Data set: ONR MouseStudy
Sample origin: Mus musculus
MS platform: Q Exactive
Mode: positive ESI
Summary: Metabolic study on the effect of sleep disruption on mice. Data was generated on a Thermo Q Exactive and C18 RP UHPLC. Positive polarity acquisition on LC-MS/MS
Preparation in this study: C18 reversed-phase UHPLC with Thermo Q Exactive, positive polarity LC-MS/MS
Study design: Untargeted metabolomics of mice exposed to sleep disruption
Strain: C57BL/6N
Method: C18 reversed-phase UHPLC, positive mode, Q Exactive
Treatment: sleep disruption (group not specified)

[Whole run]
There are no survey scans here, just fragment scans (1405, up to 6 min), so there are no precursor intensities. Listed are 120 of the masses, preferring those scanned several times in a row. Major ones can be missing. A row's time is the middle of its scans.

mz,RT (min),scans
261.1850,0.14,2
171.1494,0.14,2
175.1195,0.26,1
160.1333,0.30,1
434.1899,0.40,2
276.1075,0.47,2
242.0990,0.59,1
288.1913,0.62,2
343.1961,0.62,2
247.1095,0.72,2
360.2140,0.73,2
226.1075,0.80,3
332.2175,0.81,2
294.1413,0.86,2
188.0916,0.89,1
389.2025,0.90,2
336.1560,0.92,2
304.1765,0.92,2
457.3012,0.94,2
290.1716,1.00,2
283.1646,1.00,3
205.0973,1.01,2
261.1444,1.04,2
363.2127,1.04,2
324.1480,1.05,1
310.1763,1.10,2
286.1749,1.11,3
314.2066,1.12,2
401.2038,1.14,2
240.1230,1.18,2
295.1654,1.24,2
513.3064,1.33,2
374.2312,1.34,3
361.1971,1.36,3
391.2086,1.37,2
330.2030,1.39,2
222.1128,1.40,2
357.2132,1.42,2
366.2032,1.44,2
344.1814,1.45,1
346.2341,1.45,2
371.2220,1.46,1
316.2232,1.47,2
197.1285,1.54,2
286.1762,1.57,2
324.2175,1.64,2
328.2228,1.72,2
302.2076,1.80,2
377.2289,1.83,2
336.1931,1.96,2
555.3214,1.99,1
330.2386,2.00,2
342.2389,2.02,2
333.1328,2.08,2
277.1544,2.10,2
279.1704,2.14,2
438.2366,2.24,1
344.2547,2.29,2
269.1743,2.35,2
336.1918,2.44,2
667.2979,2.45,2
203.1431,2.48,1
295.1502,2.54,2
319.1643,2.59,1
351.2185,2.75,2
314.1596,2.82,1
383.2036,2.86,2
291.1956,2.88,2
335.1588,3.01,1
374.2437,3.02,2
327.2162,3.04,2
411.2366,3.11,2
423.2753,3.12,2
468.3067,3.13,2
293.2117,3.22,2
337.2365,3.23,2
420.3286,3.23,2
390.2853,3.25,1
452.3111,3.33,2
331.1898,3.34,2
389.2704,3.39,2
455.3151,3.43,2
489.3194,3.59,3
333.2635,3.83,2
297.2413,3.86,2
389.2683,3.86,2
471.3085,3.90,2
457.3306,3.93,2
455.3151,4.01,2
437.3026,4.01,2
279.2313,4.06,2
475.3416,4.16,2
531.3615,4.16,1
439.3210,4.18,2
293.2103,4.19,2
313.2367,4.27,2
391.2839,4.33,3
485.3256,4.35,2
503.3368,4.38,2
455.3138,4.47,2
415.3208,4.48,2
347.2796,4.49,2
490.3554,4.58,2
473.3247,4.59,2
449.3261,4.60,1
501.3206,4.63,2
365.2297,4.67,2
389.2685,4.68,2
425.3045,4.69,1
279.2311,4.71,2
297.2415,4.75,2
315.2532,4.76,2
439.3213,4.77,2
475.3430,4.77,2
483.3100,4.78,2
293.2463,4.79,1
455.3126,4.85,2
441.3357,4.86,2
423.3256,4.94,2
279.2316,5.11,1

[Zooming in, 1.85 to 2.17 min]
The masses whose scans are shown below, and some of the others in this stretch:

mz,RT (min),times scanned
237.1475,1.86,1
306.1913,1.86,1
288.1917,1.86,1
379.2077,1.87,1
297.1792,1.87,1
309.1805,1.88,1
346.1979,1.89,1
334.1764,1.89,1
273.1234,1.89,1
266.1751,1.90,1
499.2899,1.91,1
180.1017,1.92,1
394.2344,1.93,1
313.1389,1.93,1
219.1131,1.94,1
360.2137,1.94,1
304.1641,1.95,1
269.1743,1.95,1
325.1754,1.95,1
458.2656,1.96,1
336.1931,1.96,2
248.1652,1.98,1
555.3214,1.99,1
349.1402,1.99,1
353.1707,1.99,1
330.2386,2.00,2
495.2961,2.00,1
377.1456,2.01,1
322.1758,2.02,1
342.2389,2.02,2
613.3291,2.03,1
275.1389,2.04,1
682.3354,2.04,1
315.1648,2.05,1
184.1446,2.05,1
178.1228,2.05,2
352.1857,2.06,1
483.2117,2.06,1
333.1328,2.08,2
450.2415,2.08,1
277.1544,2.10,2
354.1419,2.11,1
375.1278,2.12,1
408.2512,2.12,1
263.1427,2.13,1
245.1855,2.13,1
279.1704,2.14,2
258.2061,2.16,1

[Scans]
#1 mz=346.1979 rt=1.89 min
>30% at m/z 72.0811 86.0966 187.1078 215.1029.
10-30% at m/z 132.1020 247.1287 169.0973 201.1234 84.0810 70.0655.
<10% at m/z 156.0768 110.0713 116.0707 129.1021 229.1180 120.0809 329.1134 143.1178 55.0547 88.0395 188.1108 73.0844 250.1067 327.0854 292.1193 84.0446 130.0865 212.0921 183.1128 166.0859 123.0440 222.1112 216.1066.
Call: C15H28N3O6+; most likely C15H27N3O6 as [M+H]+. No structure assigned. Likely class: Polypeptides.
Structure candidates for C15H27N3O6 [M+H]+, most likely first: Val-Asp-Ile, CCC(C)C(NC(=O)C(CC(=O)O)NC(=O)C(N)C(C)C)C(=O)O: 0.09; Val-Asp-Leu, CC(C)CC(NC(=O)C(CC(=O)O)NC(=O)C(N)C(C)C)C(=O)O: 0.07; none of these: 0.84
Assigned peaks: 55.0547 C4H7+; 70.0655 C4H8N+; 72.0811 C4H10N+; 84.0810 C5H10N+; 86.0966 C5H12N+; 88.0395 C3H6NO2+; 110.0713 C5H8N3+; 116.0707 C5H10NO2+; 120.0809 C8H10N+; 129.1021 C6H13N2O+; 132.1020 C6H14NO2+; 143.1178 C7H15N2O+; 156.0768 C6H10N3O2+; 169.0973 C8H13N2O2+; 187.1078 C8H15N2O3+; 201.1234 C9H17N2O3+; 215.1029 C9H15N2O4+; 229.1180 C10H17N2O4+; 247.1287 C10H19N2O5+ (loss of C5H9NO); 250.1067 C13H16NO4+

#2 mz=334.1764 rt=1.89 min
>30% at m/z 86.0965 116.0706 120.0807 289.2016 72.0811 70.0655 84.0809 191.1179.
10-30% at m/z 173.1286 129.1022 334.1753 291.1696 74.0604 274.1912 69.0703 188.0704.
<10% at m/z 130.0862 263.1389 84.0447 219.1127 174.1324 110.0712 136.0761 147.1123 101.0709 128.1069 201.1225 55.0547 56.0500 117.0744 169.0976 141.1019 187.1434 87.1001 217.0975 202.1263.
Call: The ion is C17H24N3O4+.
Assigned peaks: 55.0547 C4H7+; 56.0500 C3H6N+; 69.0703 C5H9+; 70.0655 C4H8N+; 72.0811 C4H10N+; 74.0604 C3H8NO+; 84.0447 C4H6NO+; 84.0809 C5H10N+; 86.0965 C5H12N+; 101.0709 C4H9N2O+; 110.0712 C5H8N3+; 116.0706 C5H10NO2+; 120.0807 C8H10N+; 128.1069 C7H14NO+; 129.1022 C6H13N2O+; 130.0862 C6H12NO2+; 136.0761 C8H10NO+; 141.1019 C7H13N2O+; 147.1123 C6H15N2O2+; 169.0976 C8H13N2O2+; 173.1286 C8H17N2O2+; 187.1434 C9H19N2O2+; 188.0704 C11H10NO2+; 191.1179 C11H15N2O+; 201.1225 C9H17N2O3+; 217.0975 C12H13N2O2+; 219.1127 C12H15N2O2+; 263.1389 C14H19N2O3+ (loss of C3H5NO); 291.1696 C16H23N2O3+ (loss of HNCO); 334.1753 precursor

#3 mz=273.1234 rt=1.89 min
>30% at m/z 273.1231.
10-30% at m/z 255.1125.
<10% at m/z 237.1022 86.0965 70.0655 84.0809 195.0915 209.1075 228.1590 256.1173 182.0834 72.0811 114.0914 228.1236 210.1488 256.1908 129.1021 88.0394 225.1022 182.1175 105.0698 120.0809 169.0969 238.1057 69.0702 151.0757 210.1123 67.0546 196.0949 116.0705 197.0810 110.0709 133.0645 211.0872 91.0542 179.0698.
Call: C15H17N2O3+; most likely C15H16N2O3 as [M+H]+. No structure assigned.
Structure candidates for C15H16N2O3 [M+H]+, most likely first: 4-(9H-Pyrido[3,4-b]indol-1-yl)-1,2,4-butanetriol, OCC(O)CC(O)c1nccc2c1[nH]c1ccccc12: 0.13; OCC(O)C(O)Cc1nccc2c1[nH]c1ccccc12 (in silico): 0.05; none of these: 0.82
Assigned peaks: 67.0546 C5H7+; 69.0702 C5H9+; 70.0655 C4H8N+; 72.0811 C4H10N+; 84.0809 C5H10N+; 86.0965 C5H12N+; 88.0394 C3H6NO2+; 91.0542 C7H7+; 105.0698 C8H9+; 114.0914 C6H12NO+; 116.0705 C5H10NO2+; 120.0809 C8H10N+; 133.0645 C9H9O+; 151.0757 C9H11O2+; 169.0969 C8H13N2O2+; 179.0698 C10H11O3+ (loss of C5H6N2); 182.0834 C12H10N2+•; 195.0915 C13H11N2+ (loss of C2H6O3); 209.1075 C14H13N2+ (loss of CH2O2 + H2O); 211.0872 C13H11N2O+ (loss of C2H6O2); 225.1022 C14H13N2O+ (loss of CH4O2); 237.1022 C15H13N2O+ (loss of 2 H2O); 255.1125 C15H15N2O2+ (loss of H2O); 273.1231 precursor

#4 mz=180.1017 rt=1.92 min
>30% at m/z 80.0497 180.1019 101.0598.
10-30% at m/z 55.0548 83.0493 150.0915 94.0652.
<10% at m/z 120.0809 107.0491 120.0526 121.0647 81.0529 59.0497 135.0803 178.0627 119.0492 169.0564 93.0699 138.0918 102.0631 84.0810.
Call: The ion is C10H14NO2+. May be an in-source fragment.
Assigned peaks: 55.0548 C4H7+; 59.0497 C3H7O+; 80.0497 C5H6N+; 83.0493 C5H7O+ (loss of C5H7NO); 94.0652 C6H8N+ (loss of C4H6O2); 101.0598 C5H9O2+ (loss of C5H5N); 107.0491 C7H7O+ (loss of C3H7NO); 119.0492 C8H7O+ (loss of C2H7NO); 120.0809 C8H10N+ (loss of C2H4O2); 121.0647 C8H9O+ (loss of C2H5NO); 135.0803 C9H11O+ (loss of CH3NO); 150.0915 C9H12NO+ (loss of CH2O); 180.1019 precursor

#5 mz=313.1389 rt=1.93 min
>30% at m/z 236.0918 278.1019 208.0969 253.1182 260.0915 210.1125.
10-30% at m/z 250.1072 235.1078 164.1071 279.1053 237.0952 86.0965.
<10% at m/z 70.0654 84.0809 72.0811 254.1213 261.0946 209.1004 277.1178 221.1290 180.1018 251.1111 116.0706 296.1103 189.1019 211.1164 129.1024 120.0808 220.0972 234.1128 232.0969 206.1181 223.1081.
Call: The ion is C14H21N2O6+. Likely class: Carboxylic acids and derivatives.
Assigned peaks: 70.0654 C4H8N+; 72.0811 C4H10N+; 84.0809 C5H10N+; 86.0965 C5H12N+; 116.0706 C5H10NO2+; 164.1071 C10H14NO+; 180.1018 C10H14NO2+; 189.1019 C11H13N2O+; 208.0969 C11H14NO3+; 210.1125 C11H16NO3+; 221.1290 C12H17N2O2+ (loss of C2H4O4); 235.1078 C12H15N2O3+ (loss of C2H6O3); 236.0918 C12H14NO4+ (loss of C2H7NO2); 250.1072 C13H16NO4+ (loss of CH5NO2); 253.1182 C12H17N2O4+ (loss of C2H4O2); 260.0915 C14H14NO4+ (loss of 2 H2O + NH3); 277.1178 C14H17N2O4+ (loss of 2 H2O); 278.1019 C14H16NO5+ (loss of H2O + NH3)

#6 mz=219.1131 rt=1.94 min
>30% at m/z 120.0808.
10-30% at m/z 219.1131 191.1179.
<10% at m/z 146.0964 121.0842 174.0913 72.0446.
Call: The ion is C12H15N2O2+. Likely class: Carboxylic acids and derivatives.
Structure candidates for C12H14N2O2 [M+H]+, most likely first: Cyclo(L-Phe-Ala), CC1NC(=O)C(Cc2ccccc2)NC1=O: 0.46; none of these: 0.54
Assigned peaks: 120.0808 C8H10N+ (loss of C4H5NO2); 146.0964 C10H12N+ (loss of C2H3NO2); 174.0913 C11H12NO+ (loss of CH3NO); 191.1179 C11H15N2O+ (loss of CO); 219.1131 precursor

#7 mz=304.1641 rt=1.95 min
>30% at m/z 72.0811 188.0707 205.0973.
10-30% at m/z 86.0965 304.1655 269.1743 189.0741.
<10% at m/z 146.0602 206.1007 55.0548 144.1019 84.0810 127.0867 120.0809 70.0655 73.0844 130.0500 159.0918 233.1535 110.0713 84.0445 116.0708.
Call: Level 2: Val-trp | C16H21N3O3 | [M+H]+ | c1[nH]c2ccccc2c1CC(NC(=O)C(N)C(C)C)C(=O)O. (Organic acids and derivatives > Carboxylic acids and derivatives).
Assigned peaks: 55.0548 C4H7+; 70.0655 C4H8N+; 72.0811 C4H10N+ valine immonium; 84.0445 C4H6NO+; 84.0810 C5H10N+; 86.0965 C5H12N+; 110.0713 C5H8N3+; 116.0708 C5H10NO2+; 120.0809 C8H10N+; 127.0867 C6H11N2O+; 144.1019 C7H14NO2+; 146.0602 C9H8NO+; 159.0918 C10H11N2+ tryptophan immonium; 188.0707 C11H10NO2+ from *C(Cc1c[nH]c2ccccc12)C(=O)O; 205.0973 C11H13N2O2+ from *NC(Cc1c[nH]c2ccccc12)C(=O)O; 304.1655 precursor

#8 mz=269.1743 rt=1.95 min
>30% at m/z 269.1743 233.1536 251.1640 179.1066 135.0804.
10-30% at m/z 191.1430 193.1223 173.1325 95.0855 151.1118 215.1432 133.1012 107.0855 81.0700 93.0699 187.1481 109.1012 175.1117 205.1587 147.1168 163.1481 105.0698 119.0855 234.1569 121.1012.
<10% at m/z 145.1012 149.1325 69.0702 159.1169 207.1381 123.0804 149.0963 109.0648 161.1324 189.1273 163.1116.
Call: The ion is C15H25O4+.
Assigned peaks: 69.0702 C5H9+; 81.0700 C6H9+; 93.0699 C7H9+; 95.0855 C7H11+; 105.0698 C8H9+; 107.0855 C8H11+; 109.0648 C7H9O+; 109.1012 C8H13+; 119.0855 C9H11+; 123.0804 C8H11O+; 135.0804 C9H11O+; 145.1012 C11H13+; 147.1168 C11H15+; 149.0963 C10H13O+; 149.1325 C11H17+; 151.1118 C10H15O+; 159.1169 C12H15+; 161.1324 C12H17+; 163.1116 C11H15O+; 163.1481 C12H19+; 173.1325 C13H17+; 175.1117 C12H15O+; 179.1066 C11H15O2+ (loss of C4H10O2); 187.1481 C14H19+; 189.1273 C13H17O+; 191.1430 C13H19O+ (loss of C2H6O3); 193.1223 C12H17O2+ (loss of C3H8O2); 205.1587 C14H21O+ (loss of CH2O2 + H2O); 207.1381 C13H19O2+ (loss of C2H6O2); 215.1432 C15H19O+ (loss of 3 H2O); 233.1536 C15H21O2+ (loss of 2 H2O); 251.1640 C15H23O3+ (loss of H2O); 269.1743 precursor

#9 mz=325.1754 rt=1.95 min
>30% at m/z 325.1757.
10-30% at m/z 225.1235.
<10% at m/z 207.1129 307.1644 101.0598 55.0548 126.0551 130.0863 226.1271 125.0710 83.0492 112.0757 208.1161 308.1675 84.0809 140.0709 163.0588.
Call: Tentative composition C16H25N2O5+.
Assigned peaks: 55.0548 C4H7+; 83.0492 C5H7O+; 84.0809 C5H10N+; 101.0598 C5H9O2+; 112.0757 C6H10NO+; 125.0710 C6H9N2O+; 126.0551 C6H8NO2+; 130.0863 C6H12NO2+; 140.0709 C7H10NO2+; 207.1129 C11H15N2O2+; 225.1235 C11H17N2O3+; 307.1644 C16H23N2O4+ (loss of H2O); 325.1757 precursor

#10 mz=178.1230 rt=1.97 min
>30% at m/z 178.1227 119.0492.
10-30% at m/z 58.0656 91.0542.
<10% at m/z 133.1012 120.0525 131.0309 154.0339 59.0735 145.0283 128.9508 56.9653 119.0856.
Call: The ion is C11H16NO+.
Structure candidates for C11H16NO [M]+, most likely first: (3-formylphenyl)methyl-trimethylazanium, C[N+](C)(C)Cc1cccc(C=O)c1: 0.34; (2-formylphenyl)methyl-trimethylazanium, C[N+](C)(C)Cc1ccccc1C=O: 0.27; trimethyl(phenacyl)azanium, C[N+](C)(C)CC(=O)c1ccccc1: 0.16; (4-formylphenyl)methyl-trimethylazanium, C[N+](C)(C)Cc1ccc(C=O)cc1: 0.04; none of these: 0.19
Assigned peaks: 58.0656 C3H8N+; 91.0542 C7H7+ (loss of C4H9NO); 119.0492 C8H7O+ (loss of C3H9N); 178.1227 precursor

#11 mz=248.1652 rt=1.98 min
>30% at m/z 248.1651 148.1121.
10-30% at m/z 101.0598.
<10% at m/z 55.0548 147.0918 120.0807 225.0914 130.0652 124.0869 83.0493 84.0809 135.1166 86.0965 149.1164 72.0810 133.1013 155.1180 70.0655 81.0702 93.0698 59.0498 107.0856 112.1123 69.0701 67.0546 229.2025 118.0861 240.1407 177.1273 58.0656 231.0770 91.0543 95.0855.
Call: The ion is C15H22NO2+.
Assigned peaks: 55.0548 C4H7+; 59.0498 C3H7O+; 70.0655 C4H8N+; 72.0810 C4H10N+; 81.0702 C6H9+; 83.0493 C5H7O+; 84.0809 C5H10N+; 86.0965 C5H12N+; 93.0698 C7H9+; 101.0598 C5H9O2+; 120.0807 C8H10N+; 130.0652 C9H8N+; 135.1166 C10H15+; 148.1121 C10H14N+; 248.1651 precursor

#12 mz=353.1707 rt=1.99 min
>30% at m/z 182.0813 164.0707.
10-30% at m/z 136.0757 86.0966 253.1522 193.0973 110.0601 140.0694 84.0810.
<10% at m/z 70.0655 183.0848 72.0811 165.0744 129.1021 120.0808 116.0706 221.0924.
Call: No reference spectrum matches. No formula scored well. Small ions: 120.0808 C8H10N+, 86.0966 C5H12N+, 84.0810 C5H10N+, 72.0811 C4H10N+, 70.0655 C4H8N+. Possible markers: 86.0966 (leucine or isoleucine immonium).

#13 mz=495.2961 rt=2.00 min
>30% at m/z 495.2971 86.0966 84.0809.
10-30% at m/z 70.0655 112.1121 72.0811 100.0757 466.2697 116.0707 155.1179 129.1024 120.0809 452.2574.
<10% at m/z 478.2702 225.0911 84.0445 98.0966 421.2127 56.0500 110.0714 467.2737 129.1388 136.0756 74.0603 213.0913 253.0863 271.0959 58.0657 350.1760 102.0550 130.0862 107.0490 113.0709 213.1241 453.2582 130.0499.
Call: C28H39N4O4+; most likely C28H38N4O4 as [M+H]+. No structure assigned.
Structure candidates for C28H38N4O4 [M+H]+, most likely first: O=C1CC2NCCCNCCCCN(CCCN1)C(=O)CCc1ccc(O)c(c1)Oc1ccc2cc1 (in silico): 0.17; none of these: 0.83
Assigned peaks: 56.0500 C3H6N+; 58.0657 C3H8N+; 70.0655 C4H8N+; 72.0811 C4H10N+; 74.0603 C3H8NO+; 84.0445 C4H6NO+; 84.0809 C5H10N+; 86.0966 C5H12N+; 98.0966 C6H12N+; 100.0757 C5H10NO+; 102.0550 C4H8NO2+; 107.0490 C7H7O+; 110.0714 C5H8N3+; 112.1121 C7H14N+; 113.0709 C5H9N2O+; 116.0707 C5H10NO2+; 120.0809 C8H10N+; 129.1024 C6H13N2O+; 129.1388 C7H17N2+; 130.0499 C5H8NO3+; 130.0862 C6H12NO2+; 136.0756 C8H10NO+; 155.1179 C8H15N2O+; 213.0913 C14H13O2+; 213.1241 C10H17N2O3+; 225.0911 C15H13O2+; 253.0863 C16H13O3+; 271.0959 C16H15O4+; 350.1760 C22H24NO3+; 421.2127 C25H29N2O4+ (loss of C3H10N2); 466.2697 C27H36N3O4+ (loss of CH3N); 478.2702 C28H36N3O4+ (loss of NH3); 495.2971 precursor

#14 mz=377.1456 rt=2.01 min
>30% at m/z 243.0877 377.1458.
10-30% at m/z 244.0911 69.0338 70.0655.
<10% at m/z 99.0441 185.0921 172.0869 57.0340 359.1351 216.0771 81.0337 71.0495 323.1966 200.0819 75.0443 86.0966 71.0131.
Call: Putatively Riboflavin (C17H20N4O6, [M+H]+): Cc1cc2nc3c(O)nc(=O)nc-3n(CC(O)C(O)C(O)CO)c2cc1C. Belongs to Organoheterocyclic compounds / Pteridines and derivatives.
Assigned peaks: 57.0340 C3H5O+; 69.0338 C4H5O+; 71.0131 C3H3O2+; 71.0495 C4H7O+; 75.0443 C3H7O2+; 81.0337 C5H5O+; 99.0441 C5H7O2+; 172.0869 C10H10N3+; 200.0819 C11H10N3O+; 216.0771 C11H10N3O2+; 359.1351 C17H19N4O5+ (loss of H2O); 377.1458 precursor

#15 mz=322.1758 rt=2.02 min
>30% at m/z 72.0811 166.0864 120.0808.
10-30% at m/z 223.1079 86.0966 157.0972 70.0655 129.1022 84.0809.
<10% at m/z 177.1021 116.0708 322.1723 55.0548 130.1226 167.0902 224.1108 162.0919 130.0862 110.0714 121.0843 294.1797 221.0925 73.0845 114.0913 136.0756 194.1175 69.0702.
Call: Tentatively Val-Gly-Phe, CC(C)C(N)C(=O)NCC(=O)NC(Cc1ccccc1)C(=O)O or a related isomer (C16H23N3O4, [M+H]+). Likely class: Polypeptides.
Assigned peaks: 55.0548 C4H7+; 70.0655 C4H8N+; 72.0811 C4H10N+; 84.0809 C5H10N+; 86.0966 C5H12N+; 116.0708 C5H10NO2+; 120.0808 C8H10N+; 129.1022 C6H13N2O+; 130.1226 C7H16NO+; 157.0972 C7H13N2O2+; 166.0864 C9H12NO2+; 177.1021 C10H13N2O+; 223.1079 C11H15N2O3+ (loss of C5H9NO)

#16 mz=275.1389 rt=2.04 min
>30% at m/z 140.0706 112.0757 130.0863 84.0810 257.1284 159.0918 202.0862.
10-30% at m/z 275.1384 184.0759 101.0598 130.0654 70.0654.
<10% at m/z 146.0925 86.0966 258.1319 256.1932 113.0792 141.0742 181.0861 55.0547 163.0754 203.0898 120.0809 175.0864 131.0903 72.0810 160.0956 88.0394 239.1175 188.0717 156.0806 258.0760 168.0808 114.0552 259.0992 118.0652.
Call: C15H19N2O3+; most likely C15H18N2O3 as [M+H]+. No structure assigned.
Structure candidates for C15H18N2O3 [M+H]+, most likely first: O=C(O)CCCCNCC(=O)c1c[nH]c2ccccc12 (in silico): 0.10; none of these: 0.90
Assigned peaks: 55.0547 C4H7+; 70.0654 C4H8N+; 72.0810 C4H10N+; 84.0810 C5H10N+; 86.0966 C5H12N+; 88.0394 C3H6NO2+; 101.0598 C5H9O2+; 112.0757 C6H10NO+; 120.0809 C8H10N+; 130.0654 C9H8N+; 130.0863 C6H12NO2+; 140.0706 C7H10NO2+; 156.0806 C11H10N+; 159.0918 C10H11N2+; 163.0754 C10H11O2+; 175.0864 C10H11N2O+; 181.0861 C10H13O3+ (loss of C5H6N2); 184.0759 C12H10NO+ (loss of C3H9NO2); 188.0717 C11H10NO2+ (loss of C4H9NO); 202.0862 C12H12NO2+ (loss of C3H7NO); 239.1175 C15H15N2O+ (loss of 2 H2O); 257.1284 C15H17N2O2+ (loss of H2O); 275.1384 precursor

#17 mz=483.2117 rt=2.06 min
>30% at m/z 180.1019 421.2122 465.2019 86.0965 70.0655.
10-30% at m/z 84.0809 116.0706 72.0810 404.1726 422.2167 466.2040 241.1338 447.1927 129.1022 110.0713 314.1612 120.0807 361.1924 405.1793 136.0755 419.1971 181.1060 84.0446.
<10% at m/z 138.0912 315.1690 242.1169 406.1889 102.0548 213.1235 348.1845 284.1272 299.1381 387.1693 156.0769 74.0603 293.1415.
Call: C26H31N2O7+; most likely C26H30N2O7 as [M+H]+. No structure assigned.
Assigned peaks: 70.0655 C4H8N+; 72.0810 C4H10N+; 74.0603 C3H8NO+; 84.0446 C4H6NO+; 84.0809 C5H10N+; 86.0965 C5H12N+; 102.0548 C4H8NO2+; 116.0706 C5H10NO2+; 120.0807 C8H10N+; 129.1022 C6H13N2O+; 136.0755 C8H10NO+; 138.0912 C8H12NO+; 180.1019 C10H14NO2+; 213.1235 C10H17N2O3+; 241.1338 C15H17N2O+; 242.1169 C15H16NO2+; 284.1272 C17H18NO3+; 299.1381 C17H19N2O3+; 314.1612 C15H24NO6+; 315.1690 C18H23N2O3+; 361.1924 C23H25N2O2+; 387.1693 C24H23N2O3+; 405.1793 C24H25N2O4+ (loss of C2H6O3); 419.1971 C25H27N2O4+ (loss of CH2O2 + H2O); 421.2122 C25H29N2O4+ (loss of CH2O3); 447.1927 C26H27N2O5+ (loss of 2 H2O); 465.2019 C26H29N2O6+ (loss of H2O)

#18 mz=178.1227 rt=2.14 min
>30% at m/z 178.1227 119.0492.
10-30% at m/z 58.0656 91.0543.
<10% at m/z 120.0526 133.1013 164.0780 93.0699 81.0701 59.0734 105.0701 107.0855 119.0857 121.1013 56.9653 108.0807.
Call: The ion is C11H16NO+.
Structure candidates for C11H16NO [M]+, most likely first: (2-formylphenyl)methyl-trimethylazanium, C[N+](C)(C)Cc1ccccc1C=O: 0.16; trimethyl(phenacyl)azanium, C[N+](C)(C)CC(=O)c1ccccc1: 0.09; (3-formylphenyl)methyl-trimethylazanium, C[N+](C)(C)Cc1cccc(C=O)c1: 0.06; none of these: 0.69
Assigned peaks: 58.0656 C3H8N+; 81.0701 C6H9+ (loss of C5H7NO); 91.0543 C7H7+ (loss of C4H9NO); 93.0699 C7H9+ (loss of C4H7NO); 119.0492 C8H7O+ (loss of C3H9N); 178.1227 precursor

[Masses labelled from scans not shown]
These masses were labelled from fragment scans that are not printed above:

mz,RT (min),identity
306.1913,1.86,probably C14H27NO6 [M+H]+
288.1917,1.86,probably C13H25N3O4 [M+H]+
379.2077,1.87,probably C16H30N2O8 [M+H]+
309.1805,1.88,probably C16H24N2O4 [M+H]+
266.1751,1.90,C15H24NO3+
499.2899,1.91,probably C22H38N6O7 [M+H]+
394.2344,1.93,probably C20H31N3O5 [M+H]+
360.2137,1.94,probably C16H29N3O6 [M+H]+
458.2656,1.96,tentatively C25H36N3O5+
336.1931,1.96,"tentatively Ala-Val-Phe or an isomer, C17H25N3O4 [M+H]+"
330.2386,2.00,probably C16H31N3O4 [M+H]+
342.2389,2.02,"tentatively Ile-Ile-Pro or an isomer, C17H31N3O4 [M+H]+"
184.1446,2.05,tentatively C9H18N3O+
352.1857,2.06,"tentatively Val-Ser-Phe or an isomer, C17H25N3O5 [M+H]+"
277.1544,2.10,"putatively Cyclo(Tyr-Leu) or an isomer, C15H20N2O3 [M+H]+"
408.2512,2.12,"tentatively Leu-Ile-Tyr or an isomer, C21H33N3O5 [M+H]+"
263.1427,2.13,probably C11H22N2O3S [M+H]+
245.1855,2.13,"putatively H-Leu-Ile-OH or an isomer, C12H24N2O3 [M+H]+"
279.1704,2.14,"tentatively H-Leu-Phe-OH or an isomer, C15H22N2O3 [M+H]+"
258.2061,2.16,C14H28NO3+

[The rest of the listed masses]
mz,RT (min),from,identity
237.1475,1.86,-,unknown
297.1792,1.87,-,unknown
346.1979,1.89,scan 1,probably C15H27N3O6 [M+H]+
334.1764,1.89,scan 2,C17H24N3O4+
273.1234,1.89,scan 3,probably C15H16N2O3 [M+H]+
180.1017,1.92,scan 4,C10H14NO2+
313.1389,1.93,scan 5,C14H21N2O6+
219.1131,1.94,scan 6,C12H15N2O2+
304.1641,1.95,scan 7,"putatively Val-trp, C16H21N3O3 [M+H]+"
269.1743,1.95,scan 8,C15H25O4+
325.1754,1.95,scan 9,tentatively C16H25N2O5+
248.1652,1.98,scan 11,C15H22NO2+
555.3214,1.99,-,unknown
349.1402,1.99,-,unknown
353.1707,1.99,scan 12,unknown
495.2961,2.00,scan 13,probably C28H38N4O4 [M+H]+
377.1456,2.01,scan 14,"putatively Riboflavin, C17H20N4O6 [M+H]+"
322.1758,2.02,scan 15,"tentatively Val-Gly-Phe or an isomer, C16H23N3O4 [M+H]+"
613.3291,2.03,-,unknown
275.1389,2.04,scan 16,probably C15H18N2O3 [M+H]+
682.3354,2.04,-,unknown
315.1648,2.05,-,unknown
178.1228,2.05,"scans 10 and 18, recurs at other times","C11H16NO+ (perhaps background, or a peak's tail)"
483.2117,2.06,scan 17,probably C26H30N2O7 [M+H]+
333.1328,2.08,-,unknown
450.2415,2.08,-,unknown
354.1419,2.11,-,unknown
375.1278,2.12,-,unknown